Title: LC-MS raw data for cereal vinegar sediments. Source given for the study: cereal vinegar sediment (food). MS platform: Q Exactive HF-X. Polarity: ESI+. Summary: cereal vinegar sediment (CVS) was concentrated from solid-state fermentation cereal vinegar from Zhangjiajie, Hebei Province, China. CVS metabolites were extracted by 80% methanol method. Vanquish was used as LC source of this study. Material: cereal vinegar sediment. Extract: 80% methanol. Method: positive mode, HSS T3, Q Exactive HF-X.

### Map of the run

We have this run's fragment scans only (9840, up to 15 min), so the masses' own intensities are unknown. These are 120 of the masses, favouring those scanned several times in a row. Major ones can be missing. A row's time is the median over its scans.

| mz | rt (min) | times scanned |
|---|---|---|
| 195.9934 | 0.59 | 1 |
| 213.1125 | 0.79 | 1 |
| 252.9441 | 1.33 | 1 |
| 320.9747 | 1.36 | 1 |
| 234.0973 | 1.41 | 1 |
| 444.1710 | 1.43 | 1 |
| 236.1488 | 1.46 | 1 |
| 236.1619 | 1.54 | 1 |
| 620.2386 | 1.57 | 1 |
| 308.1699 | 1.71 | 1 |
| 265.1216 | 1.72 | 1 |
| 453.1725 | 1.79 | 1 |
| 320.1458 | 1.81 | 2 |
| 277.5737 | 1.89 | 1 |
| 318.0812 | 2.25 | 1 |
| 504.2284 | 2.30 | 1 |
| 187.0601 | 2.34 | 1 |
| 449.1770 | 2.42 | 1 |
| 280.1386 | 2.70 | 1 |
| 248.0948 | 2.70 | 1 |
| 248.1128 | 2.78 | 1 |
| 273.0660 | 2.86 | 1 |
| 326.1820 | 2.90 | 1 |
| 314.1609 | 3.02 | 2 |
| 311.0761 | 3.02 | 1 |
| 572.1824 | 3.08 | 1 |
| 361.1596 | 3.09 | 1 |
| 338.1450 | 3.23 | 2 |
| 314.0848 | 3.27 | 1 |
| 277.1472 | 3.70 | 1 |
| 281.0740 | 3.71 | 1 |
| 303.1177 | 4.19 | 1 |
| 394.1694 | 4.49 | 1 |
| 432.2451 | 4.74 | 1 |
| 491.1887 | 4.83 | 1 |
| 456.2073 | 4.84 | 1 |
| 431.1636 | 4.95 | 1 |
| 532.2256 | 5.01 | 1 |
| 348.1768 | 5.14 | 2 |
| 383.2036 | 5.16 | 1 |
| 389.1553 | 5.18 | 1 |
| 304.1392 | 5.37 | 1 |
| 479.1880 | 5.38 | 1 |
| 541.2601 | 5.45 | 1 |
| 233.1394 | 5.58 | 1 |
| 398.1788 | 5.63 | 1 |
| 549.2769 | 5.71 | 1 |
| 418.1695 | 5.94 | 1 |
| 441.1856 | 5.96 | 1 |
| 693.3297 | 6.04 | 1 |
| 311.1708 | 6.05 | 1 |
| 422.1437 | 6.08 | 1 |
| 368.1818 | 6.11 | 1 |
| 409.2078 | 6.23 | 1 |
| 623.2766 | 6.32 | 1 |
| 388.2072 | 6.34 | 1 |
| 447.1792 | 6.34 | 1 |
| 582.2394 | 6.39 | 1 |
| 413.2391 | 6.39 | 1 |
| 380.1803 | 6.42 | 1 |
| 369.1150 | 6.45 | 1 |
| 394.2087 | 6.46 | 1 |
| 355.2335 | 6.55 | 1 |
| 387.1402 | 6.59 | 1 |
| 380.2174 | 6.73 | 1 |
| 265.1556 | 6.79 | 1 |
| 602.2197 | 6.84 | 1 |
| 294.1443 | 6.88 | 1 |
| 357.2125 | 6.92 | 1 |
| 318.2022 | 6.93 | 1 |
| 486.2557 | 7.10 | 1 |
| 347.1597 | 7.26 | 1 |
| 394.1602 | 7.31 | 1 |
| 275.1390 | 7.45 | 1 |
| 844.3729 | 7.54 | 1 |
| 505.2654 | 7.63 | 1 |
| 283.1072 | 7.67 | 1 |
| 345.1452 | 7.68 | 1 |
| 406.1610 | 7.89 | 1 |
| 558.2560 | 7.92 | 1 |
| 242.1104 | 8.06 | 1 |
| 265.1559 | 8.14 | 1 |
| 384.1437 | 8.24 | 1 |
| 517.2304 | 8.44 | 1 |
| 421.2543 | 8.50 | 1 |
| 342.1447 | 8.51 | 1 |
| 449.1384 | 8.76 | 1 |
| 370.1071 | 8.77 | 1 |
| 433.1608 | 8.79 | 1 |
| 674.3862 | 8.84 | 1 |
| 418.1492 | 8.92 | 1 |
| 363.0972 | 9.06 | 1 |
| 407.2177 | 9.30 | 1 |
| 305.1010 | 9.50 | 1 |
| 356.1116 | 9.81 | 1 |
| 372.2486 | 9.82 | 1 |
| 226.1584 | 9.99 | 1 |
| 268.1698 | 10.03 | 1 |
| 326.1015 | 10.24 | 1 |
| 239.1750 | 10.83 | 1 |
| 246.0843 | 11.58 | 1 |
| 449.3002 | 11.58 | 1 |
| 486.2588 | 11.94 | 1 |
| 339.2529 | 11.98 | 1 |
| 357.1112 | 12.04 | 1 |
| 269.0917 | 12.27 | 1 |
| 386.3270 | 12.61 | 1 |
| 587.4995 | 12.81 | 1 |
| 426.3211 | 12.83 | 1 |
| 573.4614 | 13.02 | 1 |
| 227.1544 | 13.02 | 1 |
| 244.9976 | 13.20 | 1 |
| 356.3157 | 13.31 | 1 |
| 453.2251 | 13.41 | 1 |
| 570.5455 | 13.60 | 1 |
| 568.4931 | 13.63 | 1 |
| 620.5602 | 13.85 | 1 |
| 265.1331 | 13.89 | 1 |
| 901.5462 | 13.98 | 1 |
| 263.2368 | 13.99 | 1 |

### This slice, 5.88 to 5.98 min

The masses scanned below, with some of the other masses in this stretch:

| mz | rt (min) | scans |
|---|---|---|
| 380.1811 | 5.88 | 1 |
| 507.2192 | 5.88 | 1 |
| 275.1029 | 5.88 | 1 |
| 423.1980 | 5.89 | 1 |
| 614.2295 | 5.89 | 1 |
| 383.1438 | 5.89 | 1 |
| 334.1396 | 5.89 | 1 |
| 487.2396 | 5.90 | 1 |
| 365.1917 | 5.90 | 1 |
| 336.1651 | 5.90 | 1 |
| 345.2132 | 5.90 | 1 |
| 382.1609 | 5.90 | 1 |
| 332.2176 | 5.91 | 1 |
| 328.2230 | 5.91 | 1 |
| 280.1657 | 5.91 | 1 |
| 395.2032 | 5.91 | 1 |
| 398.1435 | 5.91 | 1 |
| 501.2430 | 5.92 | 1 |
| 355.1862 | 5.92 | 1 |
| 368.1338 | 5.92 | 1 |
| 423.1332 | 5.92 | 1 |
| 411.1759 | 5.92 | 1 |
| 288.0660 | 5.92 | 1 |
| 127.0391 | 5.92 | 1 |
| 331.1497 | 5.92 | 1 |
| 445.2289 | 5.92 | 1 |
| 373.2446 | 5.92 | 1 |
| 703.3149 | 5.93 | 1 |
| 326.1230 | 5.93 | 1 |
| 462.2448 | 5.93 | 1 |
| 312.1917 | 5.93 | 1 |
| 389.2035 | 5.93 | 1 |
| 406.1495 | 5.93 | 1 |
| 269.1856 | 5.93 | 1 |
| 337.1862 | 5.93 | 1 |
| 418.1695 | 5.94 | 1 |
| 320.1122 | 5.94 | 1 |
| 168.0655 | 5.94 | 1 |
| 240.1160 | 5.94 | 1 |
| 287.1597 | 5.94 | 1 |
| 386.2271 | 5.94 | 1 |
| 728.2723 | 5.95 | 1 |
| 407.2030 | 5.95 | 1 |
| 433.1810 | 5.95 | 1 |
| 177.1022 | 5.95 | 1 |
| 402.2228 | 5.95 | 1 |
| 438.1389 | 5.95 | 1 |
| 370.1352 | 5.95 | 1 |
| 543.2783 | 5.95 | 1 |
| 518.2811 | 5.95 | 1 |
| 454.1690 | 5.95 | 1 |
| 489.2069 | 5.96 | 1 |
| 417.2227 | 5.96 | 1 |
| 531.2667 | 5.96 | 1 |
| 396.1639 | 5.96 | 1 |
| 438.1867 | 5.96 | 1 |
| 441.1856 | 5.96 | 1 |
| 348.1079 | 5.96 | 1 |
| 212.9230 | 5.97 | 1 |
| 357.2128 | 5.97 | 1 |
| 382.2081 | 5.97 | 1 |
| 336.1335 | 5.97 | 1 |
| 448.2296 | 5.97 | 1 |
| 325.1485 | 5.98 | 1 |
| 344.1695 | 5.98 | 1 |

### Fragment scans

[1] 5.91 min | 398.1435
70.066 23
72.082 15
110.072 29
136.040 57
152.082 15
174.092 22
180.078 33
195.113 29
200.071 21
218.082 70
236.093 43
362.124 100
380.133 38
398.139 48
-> Best ion formula, uncertain: C18H24NO9+.
Peak assignments:
- 70.066: C4H8N+
- 72.082: C4H10N+
- 136.040: C7H6NO2+
- 174.092: C11H12NO+
- 200.071: C12H10NO2+
- 218.082: C12H12NO3+
- 236.093: C12H14NO4+
- 362.124: C18H20NO7+

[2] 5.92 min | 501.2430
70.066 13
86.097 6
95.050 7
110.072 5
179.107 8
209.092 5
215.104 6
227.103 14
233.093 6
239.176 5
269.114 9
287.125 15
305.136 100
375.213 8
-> Small ions: 110.072 C5H8N3+, 95.050 C6H7O+, 86.097 C5H12N+, 70.066 C4H8N+.

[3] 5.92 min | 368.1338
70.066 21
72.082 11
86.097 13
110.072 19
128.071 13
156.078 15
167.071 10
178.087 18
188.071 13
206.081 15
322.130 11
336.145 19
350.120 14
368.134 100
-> Neutral losses: CH2O2 to 322.130, C6H10O5 to 206.081, C6H12O6 to 188.071. Small ions: 156.078 C6H10N3O2+, 128.071 C6H10NO2+, 110.072 C5H8N3+, 86.097 C5H12N+, 72.082 C4H10N+, 70.066 C4H8N+. Commonly read as 110.072 (histidine immonium), 86.097 (leucine or isoleucine immonium), 70.066 (proline immonium), though other structures fit.

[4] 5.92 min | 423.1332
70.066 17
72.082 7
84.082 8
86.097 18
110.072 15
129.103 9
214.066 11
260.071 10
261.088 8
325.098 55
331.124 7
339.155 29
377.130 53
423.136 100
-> Neutral losses: CH2O2 to 377.130. Small ions: 129.103 C6H13N2O+, 110.072 C5H8N3+, 86.097 C5H12N+, 84.082 C5H10N+, 72.082 C4H10N+, 70.066 C4H8N+. Commonly read as 110.072 (histidine immonium), 86.097 (leucine or isoleucine immonium), 70.066 (proline immonium), though other structures fit.

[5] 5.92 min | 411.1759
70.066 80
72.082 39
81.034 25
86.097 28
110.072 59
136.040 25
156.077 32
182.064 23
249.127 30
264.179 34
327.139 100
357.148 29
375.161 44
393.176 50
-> Small ions: 156.077 C6H10N3O2+, 110.072 C5H8N3+, 86.097 C5H12N+, 81.034 C5H5O+, 70.066 C4H8N+. Commonly read as 110.072 (histidine immonium), 86.097 (leucine or isoleucine immonium), 70.066 (proline immonium), though other structures fit.

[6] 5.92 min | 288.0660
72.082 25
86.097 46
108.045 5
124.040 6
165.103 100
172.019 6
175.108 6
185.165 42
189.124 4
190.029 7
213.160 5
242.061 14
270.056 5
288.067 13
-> Neutral losses: CH2O2 to 242.061. Small ions: 165.103 C9H13N2O+, 124.040 C6H6NO2+, 86.097 C5H12N+, 72.082 C4H10N+. Commonly read as 86.097 (leucine or isoleucine immonium), though other structures fit.

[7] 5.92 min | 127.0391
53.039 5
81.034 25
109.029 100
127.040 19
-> Composition C6H7O3+; not identified further.
Peak assignments:
- 53.039: C4H5+
- 81.034: C5H5O+
- 109.029: C6H5O2+
- 127.040: C6H7O3+ precursor

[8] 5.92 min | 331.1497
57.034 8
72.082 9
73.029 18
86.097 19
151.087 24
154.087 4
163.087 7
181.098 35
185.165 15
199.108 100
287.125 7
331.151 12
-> Ion C14H23N2O7+, likely [M+H]+ of C14H22N2O7; structure open.
Peak assignments:
- 57.034: C3H5O+
- 72.082: C4H10N+
- 73.029: C3H5O2+
- 86.097: C5H12N+
- 151.087: C8H11N2O+
- 154.087: C8H12NO2+
- 163.087: C9H11N2O+
- 181.098: C9H13N2O2+
- 185.165: C10H21N2O+
- 199.108: C9H15N2O3+
- 287.125: C12H19N2O6+
- 331.151: C14H23N2O7+ precursor

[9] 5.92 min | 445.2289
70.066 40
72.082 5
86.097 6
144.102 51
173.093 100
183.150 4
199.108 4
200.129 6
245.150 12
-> Ion C19H33N4O8+, likely [M+H]+ of C19H32N4O8; structure open. A better scan would help confirm this.
Peak assignments:
- 70.066: C4H8N+
- 72.082: C4H10N+
- 86.097: C5H12N+
- 144.102: C7H14NO2+
- 173.093: C7H13N2O3+
- 183.150: C10H19N2O+
- 200.129: C10H18NO3+
- 245.150: C11H21N2O4+

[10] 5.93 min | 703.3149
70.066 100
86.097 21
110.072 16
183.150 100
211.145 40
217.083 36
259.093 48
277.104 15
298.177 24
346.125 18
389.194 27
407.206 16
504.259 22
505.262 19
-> Small ions: 110.072 C5H8N3+, 86.097 C5H12N+, 70.066 C4H8N+. Commonly read as 110.072 (histidine immonium), 86.097 (leucine or isoleucine immonium), 70.066 (proline immonium), though other structures fit.

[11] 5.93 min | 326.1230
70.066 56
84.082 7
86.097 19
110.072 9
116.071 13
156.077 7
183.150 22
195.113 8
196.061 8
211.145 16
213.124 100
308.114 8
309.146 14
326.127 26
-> Small ions: 156.077 C6H10N3O2+, 116.071 C5H10NO2+, 110.072 C5H8N3+, 86.097 C5H12N+, 84.082 C5H10N+, 70.066 C4H8N+. Commonly read as 86.097 (leucine or isoleucine immonium), 70.066 (proline immonium), though other structures fit.

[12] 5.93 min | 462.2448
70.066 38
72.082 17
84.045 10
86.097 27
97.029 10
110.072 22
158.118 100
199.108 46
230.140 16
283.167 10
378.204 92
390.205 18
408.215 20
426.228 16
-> Neutral losses: 3 H2O to 408.215. Small ions: 158.118 C8H16NO2+, 110.072 C5H8N3+, 97.029 C5H5O2+, 86.097 C5H12N+, 84.045 C4H6NO+, 72.082 C4H10N+, 70.066 C4H8N+. Commonly read as 110.072 (histidine immonium), 86.097 (leucine or isoleucine immonium), 70.066 (proline immonium), though other structures fit. Candidate ion formulas, none certain: C20H36N3O9+, score 0.38.

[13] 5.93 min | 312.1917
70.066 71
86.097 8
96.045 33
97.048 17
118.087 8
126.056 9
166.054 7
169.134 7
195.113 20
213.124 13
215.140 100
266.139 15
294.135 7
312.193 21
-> [M+H]+ of C15H25N3O4; a weak lead is Pro-Pro-Val, CC(C)C(NC(=O)C1CCCN1C(=O)C1CCCN1)C(=O)O or something close to it. Likely class: Polypeptides.
Peak assignments:
- 70.066: C4H8N+
- 86.097: C5H12N+
- 96.045: C5H6NO+
- 118.087: C5H12NO2+
- 126.056: C6H8NO2+
- 169.134: C9H17N2O+
- 195.113: C10H15N2O2+
- 213.124: C10H17N2O3+
- 215.140: C10H19N2O3+
- 312.193: C15H26N3O4+ precursor
Chance of each structure for C15H25N3O4 [M+H]+:
- Pro-Pro-Val, CC(C)C(NC(=O)C1CCCN1C(=O)C1CCCN1)C(=O)O, p=0.37
- none of these, p=0.63

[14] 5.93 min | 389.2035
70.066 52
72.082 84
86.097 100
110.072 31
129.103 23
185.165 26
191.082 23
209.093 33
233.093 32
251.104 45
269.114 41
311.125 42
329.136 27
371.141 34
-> Small ions: 129.103 C6H13N2O+, 110.072 C5H8N3+, 86.097 C5H12N+, 72.082 C4H10N+, 70.066 C4H8N+. Commonly read as 110.072 (histidine immonium), 86.097 (leucine or isoleucine immonium), 70.066 (proline immonium), though other structures fit.

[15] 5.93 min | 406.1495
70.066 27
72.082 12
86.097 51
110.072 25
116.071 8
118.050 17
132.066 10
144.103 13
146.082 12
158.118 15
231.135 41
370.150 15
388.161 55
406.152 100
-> Small ions: 158.118 C8H16NO2+, 146.082 C6H12NO3+, 144.103 C7H14NO2+, 132.066 C5H10NO3+, 118.050 C4H8NO3+, 116.071 C5H10NO2+, 110.072 C5H8N3+, 86.097 C5H12N+, 70.066 C4H8N+. Commonly read as 110.072 (histidine immonium), 86.097 (leucine or isoleucine immonium), 70.066 (proline immonium), though other structures fit.

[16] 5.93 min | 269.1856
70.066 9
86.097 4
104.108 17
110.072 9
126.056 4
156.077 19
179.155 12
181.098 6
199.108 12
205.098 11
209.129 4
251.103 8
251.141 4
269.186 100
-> Small ions: 126.056 C6H8NO2+, 104.108 C5H14NO+, 86.097 C5H12N+, 70.066 C4H8N+. Commonly read as 104.108 (choline), 86.097 (leucine or isoleucine immonium), 70.066 (proline immonium), though other structures fit.

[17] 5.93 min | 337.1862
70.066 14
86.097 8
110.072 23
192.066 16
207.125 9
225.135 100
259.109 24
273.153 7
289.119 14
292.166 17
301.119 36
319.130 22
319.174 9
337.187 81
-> Neutral losses: CH3NO to 292.166. Small ions: 110.072 C5H8N3+, 86.097 C5H12N+, 70.066 C4H8N+. Commonly read as 110.072 (histidine immonium), though other structures fit.

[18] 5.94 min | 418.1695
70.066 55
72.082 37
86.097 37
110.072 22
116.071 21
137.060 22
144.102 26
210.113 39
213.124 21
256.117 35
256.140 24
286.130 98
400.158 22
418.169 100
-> Neutral losses: C5H8O4 to 286.130, C6H10O5 to 256.117. Small ions: 144.102 C7H14NO2+, 116.071 C5H10NO2+, 110.072 C5H8N3+, 86.097 C5H12N+, 72.082 C4H10N+. Commonly read as 110.072 (histidine immonium), 86.097 (leucine or isoleucine immonium), though other structures fit.

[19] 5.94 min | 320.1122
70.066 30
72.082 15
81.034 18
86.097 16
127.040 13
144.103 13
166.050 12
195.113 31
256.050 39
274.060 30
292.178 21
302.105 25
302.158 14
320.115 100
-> Best ion formula, uncertain: C16H18NO6+.

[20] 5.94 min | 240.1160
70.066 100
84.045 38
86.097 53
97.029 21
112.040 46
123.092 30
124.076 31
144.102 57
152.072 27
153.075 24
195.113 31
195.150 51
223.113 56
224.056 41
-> Small ions: 124.076 C7H10NO+, 123.092 C7H11N2+, 86.097 C5H12N+, 84.045 C4H6NO+, 70.066 C4H8N+. Commonly read as 86.097 (leucine or isoleucine immonium), 84.045 (glutamate or glutamine fragment), 70.066 (proline immonium), though other structures fit.

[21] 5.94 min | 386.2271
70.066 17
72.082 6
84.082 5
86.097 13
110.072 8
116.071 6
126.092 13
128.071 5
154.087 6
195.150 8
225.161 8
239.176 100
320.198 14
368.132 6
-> Small ions: 154.087 C8H12NO2+, 128.071 C6H10NO2+, 126.092 C7H12NO+, 116.071 C5H10NO2+, 110.072 C5H8N3+, 86.097 C5H12N+, 84.082 C5H10N+, 70.066 C4H8N+. Commonly read as 70.066 (proline immonium), though other structures fit.

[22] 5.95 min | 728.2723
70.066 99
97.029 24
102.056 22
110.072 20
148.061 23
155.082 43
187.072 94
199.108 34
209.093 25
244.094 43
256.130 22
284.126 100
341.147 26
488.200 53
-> Small ions: 155.082 C7H11N2O2+, 148.061 C5H10NO4+, 110.072 C5H8N3+, 102.056 C4H8NO2+, 97.029 C5H5O2+. Commonly read as 110.072 (histidine immonium), though other structures fit.

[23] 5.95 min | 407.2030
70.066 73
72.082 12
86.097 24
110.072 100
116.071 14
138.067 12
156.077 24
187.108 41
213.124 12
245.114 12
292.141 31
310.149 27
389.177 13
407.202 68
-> Small ions: 156.077 C6H10N3O2+, 138.067 C6H8N3O+, 116.071 C5H10NO2+, 110.072 C5H8N3+, 86.097 C5H12N+, 72.082 C4H10N+, 70.066 C4H8N+. Commonly read as 110.072 (histidine immonium), 86.097 (leucine or isoleucine immonium), 70.066 (proline immonium), though other structures fit.

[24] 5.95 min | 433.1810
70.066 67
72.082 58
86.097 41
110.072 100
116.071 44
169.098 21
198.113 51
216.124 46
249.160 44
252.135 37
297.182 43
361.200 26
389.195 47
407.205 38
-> Small ions: 169.098 C8H13N2O2+, 116.071 C5H10NO2+, 110.072 C5H8N3+, 86.097 C5H12N+, 72.082 C4H10N+, 70.066 C4H8N+. Commonly read as 110.072 (histidine immonium), 86.097 (leucine or isoleucine immonium), 70.066 (proline immonium), though other structures fit.

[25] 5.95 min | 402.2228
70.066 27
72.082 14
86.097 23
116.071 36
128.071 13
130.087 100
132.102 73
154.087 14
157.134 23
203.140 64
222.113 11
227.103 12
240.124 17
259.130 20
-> Small ions: 157.134 C8H17N2O+, 154.087 C8H12NO2+, 132.102 C6H14NO2+, 130.087 C6H12NO2+, 128.071 C6H10NO2+, 116.071 C5H10NO2+, 86.097 C5H12N+, 72.082 C4H10N+, 70.066 C4H8N+. Commonly read as 86.097 (leucine or isoleucine immonium), 70.066 (proline immonium), though other structures fit. Candidate ion formulas, none certain: C18H32N3O7+, score 0.43.

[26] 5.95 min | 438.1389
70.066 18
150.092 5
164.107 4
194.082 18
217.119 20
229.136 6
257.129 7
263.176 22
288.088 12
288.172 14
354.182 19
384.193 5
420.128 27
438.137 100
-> Small ions: 150.092 C9H12NO+, 70.066 C4H8N+. Commonly read as 70.066 (proline immonium), though other structures fit.

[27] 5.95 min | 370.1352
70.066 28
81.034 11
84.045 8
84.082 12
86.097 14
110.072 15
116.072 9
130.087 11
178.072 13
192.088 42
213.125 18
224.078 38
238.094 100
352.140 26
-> Neutral losses: C5H8O4 to 238.094, C6H10O4 to 224.078. Small ions: 130.087 C6H12NO2+, 110.072 C5H8N3+, 86.097 C5H12N+, 84.082 C5H10N+, 84.045 C4H6NO+, 81.034 C5H5O+, 70.066 C4H8N+. Commonly read as 110.072 (histidine immonium), 70.066 (proline immonium), though other structures fit. Candidate ion formulas, none certain: C14H20N5O7+, score 0.23.

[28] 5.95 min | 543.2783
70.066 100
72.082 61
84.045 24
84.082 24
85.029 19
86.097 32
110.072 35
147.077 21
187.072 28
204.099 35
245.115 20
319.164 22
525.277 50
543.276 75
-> Small ions: 147.077 C5H11N2O3+, 110.072 C5H8N3+, 86.097 C5H12N+, 85.029 C4H5O2+, 84.082 C5H10N+, 84.045 C4H6NO+, 72.082 C4H10N+, 70.066 C4H8N+. Commonly read as 110.072 (histidine immonium), 86.097 (leucine or isoleucine immonium), 84.082 (lysine or pipecolate immonium), though other structures fit.

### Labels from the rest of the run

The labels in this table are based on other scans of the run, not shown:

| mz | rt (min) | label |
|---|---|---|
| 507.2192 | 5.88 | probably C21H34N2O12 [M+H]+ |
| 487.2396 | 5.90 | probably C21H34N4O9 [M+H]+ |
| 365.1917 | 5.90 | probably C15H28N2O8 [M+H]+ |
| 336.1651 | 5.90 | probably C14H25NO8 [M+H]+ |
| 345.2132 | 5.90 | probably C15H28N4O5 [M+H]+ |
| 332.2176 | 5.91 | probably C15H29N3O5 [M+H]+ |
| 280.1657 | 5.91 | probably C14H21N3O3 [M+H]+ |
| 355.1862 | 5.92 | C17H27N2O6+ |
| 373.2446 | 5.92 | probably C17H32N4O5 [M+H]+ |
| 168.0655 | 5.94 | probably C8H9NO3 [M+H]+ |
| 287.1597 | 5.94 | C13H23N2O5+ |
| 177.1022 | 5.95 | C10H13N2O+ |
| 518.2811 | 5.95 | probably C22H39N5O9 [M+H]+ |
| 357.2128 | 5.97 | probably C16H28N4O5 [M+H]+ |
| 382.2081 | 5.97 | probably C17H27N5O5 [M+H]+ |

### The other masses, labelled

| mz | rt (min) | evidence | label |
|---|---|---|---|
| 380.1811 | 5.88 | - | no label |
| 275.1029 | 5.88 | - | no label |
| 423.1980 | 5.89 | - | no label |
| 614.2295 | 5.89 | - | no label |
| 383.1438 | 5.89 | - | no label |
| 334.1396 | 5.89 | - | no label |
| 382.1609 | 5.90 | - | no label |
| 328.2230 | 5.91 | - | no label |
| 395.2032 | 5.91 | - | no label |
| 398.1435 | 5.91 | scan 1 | tentatively C18H24NO9+ |
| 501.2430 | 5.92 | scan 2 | no label |
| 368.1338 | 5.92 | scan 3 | no label |
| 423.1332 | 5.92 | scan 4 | no label |
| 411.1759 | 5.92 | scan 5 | no label |
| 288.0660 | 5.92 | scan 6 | no label |
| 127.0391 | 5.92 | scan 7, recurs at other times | C6H7O3+ (perhaps background, or a peak's tail) |
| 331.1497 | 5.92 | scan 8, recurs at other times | probably C14H22N2O7 [M+H]+ (perhaps background, or a peak's tail) |
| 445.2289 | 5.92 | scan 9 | probably C19H32N4O8 [M+H]+ |
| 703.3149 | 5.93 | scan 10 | no label |
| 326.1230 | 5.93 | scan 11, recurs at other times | no label (perhaps background, or a peak's tail) |
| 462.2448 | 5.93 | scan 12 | no label |
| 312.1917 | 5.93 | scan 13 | tentatively Pro-Pro-Val or an isomer, C15H25N3O4 [M+H]+ |
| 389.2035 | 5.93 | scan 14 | no label |
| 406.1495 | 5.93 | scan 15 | no label |
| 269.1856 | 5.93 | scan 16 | no label |
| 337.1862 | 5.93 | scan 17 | no label |
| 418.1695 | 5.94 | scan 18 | no label |
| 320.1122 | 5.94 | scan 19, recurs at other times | tentatively C16H18NO6+ (perhaps background, or a peak's tail) |
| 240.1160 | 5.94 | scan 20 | no label |
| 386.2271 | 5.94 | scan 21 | no label |
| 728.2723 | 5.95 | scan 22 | no label |
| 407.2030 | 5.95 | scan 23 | no label |
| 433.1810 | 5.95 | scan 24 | no label |
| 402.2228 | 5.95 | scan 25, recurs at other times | no label (perhaps background, or a peak's tail) |
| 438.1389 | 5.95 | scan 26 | no label |
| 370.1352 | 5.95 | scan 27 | no label |
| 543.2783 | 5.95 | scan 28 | no label |
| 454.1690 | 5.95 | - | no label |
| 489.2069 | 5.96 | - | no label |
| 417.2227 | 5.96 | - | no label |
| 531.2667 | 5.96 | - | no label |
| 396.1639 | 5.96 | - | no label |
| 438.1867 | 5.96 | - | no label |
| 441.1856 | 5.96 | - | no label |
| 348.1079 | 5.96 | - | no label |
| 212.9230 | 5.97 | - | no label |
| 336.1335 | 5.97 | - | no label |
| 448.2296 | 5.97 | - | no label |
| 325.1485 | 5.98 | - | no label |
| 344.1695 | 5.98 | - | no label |